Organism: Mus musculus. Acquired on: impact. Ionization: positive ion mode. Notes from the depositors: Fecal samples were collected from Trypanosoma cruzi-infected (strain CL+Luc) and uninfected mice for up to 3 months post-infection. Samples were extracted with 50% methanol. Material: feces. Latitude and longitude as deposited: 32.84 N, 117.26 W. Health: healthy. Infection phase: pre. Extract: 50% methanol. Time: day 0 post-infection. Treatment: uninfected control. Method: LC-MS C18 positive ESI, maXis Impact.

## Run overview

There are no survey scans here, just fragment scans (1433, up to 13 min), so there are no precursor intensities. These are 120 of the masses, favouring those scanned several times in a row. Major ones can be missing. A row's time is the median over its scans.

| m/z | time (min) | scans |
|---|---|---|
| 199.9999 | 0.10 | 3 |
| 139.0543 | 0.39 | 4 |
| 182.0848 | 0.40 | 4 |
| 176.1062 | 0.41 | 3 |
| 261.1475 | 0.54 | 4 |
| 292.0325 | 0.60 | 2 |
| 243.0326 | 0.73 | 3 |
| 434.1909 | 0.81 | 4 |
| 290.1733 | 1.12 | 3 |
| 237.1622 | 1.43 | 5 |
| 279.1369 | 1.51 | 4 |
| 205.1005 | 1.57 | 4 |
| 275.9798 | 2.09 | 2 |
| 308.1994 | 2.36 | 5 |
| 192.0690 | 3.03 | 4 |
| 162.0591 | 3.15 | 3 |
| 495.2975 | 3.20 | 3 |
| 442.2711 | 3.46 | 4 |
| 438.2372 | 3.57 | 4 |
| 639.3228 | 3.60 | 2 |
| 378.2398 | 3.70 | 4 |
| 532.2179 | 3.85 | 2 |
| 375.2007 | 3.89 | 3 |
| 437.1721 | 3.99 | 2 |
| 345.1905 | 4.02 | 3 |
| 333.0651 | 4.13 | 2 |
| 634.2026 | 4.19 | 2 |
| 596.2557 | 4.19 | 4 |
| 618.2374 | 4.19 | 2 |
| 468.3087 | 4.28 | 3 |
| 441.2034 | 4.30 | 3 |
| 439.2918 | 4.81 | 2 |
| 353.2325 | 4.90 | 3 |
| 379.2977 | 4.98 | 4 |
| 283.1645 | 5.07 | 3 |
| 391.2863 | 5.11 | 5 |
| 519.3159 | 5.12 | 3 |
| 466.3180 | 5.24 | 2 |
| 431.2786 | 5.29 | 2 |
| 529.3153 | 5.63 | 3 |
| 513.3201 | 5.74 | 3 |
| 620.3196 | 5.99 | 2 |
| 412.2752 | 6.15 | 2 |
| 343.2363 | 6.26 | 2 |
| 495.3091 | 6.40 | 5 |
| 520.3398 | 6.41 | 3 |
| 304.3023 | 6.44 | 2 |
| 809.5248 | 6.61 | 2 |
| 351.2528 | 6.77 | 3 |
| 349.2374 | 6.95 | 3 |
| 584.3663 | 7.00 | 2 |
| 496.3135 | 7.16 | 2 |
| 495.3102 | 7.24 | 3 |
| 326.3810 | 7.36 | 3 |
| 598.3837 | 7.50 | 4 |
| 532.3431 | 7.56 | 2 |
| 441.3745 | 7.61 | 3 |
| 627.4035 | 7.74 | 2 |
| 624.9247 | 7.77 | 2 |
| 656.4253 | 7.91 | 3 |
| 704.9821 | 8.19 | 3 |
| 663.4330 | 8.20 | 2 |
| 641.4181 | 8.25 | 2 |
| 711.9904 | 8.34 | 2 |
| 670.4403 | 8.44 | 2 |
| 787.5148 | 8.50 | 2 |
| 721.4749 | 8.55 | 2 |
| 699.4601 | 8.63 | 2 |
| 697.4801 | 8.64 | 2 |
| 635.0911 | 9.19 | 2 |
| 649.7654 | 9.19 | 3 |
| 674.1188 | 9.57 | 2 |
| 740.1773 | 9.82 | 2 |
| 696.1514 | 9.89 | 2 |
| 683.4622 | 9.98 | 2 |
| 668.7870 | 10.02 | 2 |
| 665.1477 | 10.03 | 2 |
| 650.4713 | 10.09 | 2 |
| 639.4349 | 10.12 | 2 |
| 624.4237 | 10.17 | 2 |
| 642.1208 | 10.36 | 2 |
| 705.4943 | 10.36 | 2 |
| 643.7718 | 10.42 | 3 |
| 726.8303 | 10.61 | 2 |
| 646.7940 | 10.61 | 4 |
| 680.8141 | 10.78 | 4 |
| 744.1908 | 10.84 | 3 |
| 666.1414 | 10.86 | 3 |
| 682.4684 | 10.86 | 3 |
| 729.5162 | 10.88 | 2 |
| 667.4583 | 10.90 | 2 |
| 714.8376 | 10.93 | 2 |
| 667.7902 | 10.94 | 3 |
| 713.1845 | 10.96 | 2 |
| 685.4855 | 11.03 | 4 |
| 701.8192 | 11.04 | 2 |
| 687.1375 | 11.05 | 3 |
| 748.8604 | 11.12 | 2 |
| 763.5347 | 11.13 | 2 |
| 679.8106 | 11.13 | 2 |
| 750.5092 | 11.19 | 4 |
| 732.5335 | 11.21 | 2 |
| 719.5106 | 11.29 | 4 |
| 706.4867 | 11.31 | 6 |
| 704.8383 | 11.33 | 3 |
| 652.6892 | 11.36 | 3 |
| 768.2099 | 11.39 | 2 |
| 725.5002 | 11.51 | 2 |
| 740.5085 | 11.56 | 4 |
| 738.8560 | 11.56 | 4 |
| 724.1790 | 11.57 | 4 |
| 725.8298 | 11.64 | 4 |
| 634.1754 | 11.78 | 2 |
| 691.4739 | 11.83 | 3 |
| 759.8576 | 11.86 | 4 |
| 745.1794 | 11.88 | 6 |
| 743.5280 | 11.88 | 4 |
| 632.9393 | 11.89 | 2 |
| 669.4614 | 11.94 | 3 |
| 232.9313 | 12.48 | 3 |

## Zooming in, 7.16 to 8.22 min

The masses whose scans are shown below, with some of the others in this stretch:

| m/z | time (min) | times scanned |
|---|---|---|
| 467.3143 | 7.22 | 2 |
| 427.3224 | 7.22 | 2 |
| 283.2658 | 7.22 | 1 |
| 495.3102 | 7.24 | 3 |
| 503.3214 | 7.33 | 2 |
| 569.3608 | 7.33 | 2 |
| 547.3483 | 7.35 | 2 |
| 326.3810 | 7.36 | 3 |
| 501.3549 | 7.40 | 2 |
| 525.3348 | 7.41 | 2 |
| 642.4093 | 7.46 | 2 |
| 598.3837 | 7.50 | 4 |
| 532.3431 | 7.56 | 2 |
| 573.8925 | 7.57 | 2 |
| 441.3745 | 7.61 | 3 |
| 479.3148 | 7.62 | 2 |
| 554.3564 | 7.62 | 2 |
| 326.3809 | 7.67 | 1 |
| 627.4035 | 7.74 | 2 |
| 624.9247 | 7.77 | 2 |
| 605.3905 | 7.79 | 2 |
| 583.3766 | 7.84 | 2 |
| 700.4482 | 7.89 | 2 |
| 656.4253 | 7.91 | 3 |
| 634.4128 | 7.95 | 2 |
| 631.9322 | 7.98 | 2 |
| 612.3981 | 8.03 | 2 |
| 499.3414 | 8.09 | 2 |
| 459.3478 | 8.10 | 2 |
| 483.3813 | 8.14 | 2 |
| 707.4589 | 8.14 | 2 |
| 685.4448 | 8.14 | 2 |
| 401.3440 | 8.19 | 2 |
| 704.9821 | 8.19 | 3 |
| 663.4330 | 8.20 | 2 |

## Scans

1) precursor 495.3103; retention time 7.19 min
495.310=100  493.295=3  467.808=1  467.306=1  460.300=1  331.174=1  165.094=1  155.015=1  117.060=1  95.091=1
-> Tentative composition C26H43N2O7+. A better scan would help confirm this.

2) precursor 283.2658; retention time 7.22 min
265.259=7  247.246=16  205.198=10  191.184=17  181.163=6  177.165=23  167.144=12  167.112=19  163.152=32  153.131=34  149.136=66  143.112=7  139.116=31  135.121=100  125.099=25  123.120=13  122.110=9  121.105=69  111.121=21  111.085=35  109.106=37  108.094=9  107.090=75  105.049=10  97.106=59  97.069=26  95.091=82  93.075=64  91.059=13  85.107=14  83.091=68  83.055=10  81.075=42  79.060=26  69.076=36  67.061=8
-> Tentative composition C18H35O2+. A better scan would help confirm this. Much of the strong signal is not assigned to this ion.

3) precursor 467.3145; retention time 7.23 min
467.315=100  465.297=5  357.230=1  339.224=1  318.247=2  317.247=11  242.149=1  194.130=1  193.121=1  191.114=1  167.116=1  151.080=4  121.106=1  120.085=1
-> Tentative composition C28H44NaO4+. A better scan would help confirm this.

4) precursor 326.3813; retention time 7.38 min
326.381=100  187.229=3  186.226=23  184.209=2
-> Tentative composition C22H48N+. A better scan would help confirm this.

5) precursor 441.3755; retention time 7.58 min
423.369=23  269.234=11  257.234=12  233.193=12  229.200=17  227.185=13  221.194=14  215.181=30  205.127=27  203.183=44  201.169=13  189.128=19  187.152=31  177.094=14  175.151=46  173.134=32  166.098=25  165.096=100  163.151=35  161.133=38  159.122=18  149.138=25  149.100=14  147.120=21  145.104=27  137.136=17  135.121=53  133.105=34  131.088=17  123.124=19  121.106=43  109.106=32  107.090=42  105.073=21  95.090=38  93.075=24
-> The ion is C30H49O2+. A better scan would help confirm this. Much of the strong signal is not assigned to this ion.

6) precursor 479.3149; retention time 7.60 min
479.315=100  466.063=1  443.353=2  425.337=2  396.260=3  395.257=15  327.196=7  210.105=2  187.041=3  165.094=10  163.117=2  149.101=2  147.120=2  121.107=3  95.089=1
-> Likely formula C29H44O4 ([M+Na]+, ion C29H44NaO4+).

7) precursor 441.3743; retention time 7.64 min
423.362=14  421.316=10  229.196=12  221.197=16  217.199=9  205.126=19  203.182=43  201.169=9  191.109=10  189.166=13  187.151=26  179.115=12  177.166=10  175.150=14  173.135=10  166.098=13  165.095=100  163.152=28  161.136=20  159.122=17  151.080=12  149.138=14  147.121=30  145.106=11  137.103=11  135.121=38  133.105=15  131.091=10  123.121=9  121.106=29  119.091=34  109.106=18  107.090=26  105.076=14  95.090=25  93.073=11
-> The ion is C30H49O2+. A better scan would help confirm this. Much of the strong signal is not assigned to this ion.

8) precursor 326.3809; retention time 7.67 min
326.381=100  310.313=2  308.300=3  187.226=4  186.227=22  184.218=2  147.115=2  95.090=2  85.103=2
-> Tentative composition C22H48N+.

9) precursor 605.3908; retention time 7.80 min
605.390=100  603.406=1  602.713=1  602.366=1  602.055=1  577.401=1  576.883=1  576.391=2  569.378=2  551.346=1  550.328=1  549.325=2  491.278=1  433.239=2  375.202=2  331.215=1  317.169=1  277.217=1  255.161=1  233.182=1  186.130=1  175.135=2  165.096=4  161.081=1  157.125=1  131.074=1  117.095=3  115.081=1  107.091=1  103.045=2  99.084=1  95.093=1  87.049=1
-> Precursor loses C4H8 to 549.325.

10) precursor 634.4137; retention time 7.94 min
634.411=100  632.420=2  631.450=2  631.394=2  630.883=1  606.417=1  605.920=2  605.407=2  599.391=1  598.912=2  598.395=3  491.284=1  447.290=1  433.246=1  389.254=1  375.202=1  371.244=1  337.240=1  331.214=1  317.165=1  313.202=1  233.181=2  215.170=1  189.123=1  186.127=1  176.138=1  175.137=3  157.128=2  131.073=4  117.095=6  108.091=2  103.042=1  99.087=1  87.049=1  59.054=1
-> Precursor loses CO to 606.417, 2 H2O to 598.395.

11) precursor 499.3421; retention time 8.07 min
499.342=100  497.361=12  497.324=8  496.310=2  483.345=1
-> Tentative composition C29H48NaO5+. A better scan would help confirm this.

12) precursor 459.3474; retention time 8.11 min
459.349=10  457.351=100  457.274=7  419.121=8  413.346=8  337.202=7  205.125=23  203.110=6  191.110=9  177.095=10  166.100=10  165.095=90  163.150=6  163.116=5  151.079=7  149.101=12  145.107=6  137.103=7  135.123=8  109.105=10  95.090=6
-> The ion is C29H47O4+. A better scan would help confirm this. Much of the strong signal is not assigned to this ion.

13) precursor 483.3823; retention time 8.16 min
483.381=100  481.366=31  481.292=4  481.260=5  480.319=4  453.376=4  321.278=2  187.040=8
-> Tentative composition C30H52NaO3+. A better scan would help confirm this.

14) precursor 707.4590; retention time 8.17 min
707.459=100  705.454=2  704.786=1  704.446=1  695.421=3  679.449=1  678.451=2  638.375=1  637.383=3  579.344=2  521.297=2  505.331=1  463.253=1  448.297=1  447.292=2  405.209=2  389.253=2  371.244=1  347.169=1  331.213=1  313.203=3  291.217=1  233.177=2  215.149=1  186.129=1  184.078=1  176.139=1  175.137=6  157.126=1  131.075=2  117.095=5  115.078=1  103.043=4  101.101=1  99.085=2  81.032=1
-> Tentative composition C34H68NaO13+. A better scan would help confirm this.

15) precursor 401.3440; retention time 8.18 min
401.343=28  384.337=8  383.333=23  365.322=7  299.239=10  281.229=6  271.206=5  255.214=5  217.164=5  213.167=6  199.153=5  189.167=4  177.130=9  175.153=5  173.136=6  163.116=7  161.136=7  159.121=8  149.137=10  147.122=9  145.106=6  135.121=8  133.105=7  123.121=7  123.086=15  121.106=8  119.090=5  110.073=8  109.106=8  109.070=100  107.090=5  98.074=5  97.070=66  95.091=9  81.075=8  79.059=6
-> Likely formula C27H44O2 ([M+H]+, ion C27H45O2+). Much of the strong signal is not assigned to this ion.

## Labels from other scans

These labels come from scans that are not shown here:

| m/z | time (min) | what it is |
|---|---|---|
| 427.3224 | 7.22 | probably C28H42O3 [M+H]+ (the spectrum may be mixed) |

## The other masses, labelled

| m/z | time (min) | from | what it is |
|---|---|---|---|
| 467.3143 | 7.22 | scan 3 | tentatively C28H44NaO4+ |
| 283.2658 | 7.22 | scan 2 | tentatively C18H35O2+ (the spectrum may be mixed) |
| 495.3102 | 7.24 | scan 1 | tentatively C26H43N2O7+ |
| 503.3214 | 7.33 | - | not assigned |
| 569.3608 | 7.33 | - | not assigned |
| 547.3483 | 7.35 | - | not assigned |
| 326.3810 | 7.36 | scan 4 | tentatively C22H48N+ |
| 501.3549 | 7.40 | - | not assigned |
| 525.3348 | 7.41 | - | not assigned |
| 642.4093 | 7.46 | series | probably an ethoxylated polymer, in a series 44.026 Da apart in neutral mass |
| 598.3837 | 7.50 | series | probably an ethoxylated polymer, in a series 44.026 Da apart in neutral mass |
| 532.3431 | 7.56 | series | probably an ethoxylated polymer, in a series 44.026 Da apart in neutral mass |
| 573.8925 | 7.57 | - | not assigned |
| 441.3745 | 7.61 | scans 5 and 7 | probably C30H49O2+ (the spectrum may be mixed) |
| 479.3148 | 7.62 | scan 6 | probably C29H44O4 [M+Na]+ |
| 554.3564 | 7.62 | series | probably an ethoxylated polymer, in a series 44.026 Da apart in neutral mass |
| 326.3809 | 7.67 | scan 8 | tentatively C22H48N+ |
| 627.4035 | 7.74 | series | probably an ethoxylated polymer, in a series 44.026 Da apart in neutral mass |
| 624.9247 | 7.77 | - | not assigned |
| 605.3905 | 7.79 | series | probably an ethoxylated polymer, in a series 44.026 Da apart in neutral mass |
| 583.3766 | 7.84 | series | probably an ethoxylated polymer, in a series 44.026 Da apart in neutral mass |
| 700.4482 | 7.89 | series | probably an ethoxylated polymer, in a series 44.026 Da apart in neutral mass |
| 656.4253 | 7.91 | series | probably an ethoxylated polymer, in a series 44.026 Da apart in neutral mass |
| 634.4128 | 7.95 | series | probably an ethoxylated polymer, in a series 44.026 Da apart in neutral mass |
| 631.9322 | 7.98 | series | probably an ethoxylated polymer, in a series 44.026 Da apart in neutral mass |
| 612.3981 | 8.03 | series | probably an ethoxylated polymer, in a series 44.026 Da apart in neutral mass |
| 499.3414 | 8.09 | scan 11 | tentatively C29H48NaO5+ |
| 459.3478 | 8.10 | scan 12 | probably C29H47O4+ (the spectrum may be mixed) |
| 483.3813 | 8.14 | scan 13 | tentatively C30H52NaO3+ |
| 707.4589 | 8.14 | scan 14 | tentatively C34H68NaO13+, in a PEG-type series, so probably a contaminant |
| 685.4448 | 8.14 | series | probably an ethoxylated polymer, in a series 44.026 Da apart in neutral mass |
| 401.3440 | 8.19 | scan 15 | probably C27H44O2 [M+H]+ (the spectrum may be mixed) |
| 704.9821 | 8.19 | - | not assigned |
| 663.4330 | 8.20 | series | probably an ethoxylated polymer, in a series 44.026 Da apart in neutral mass |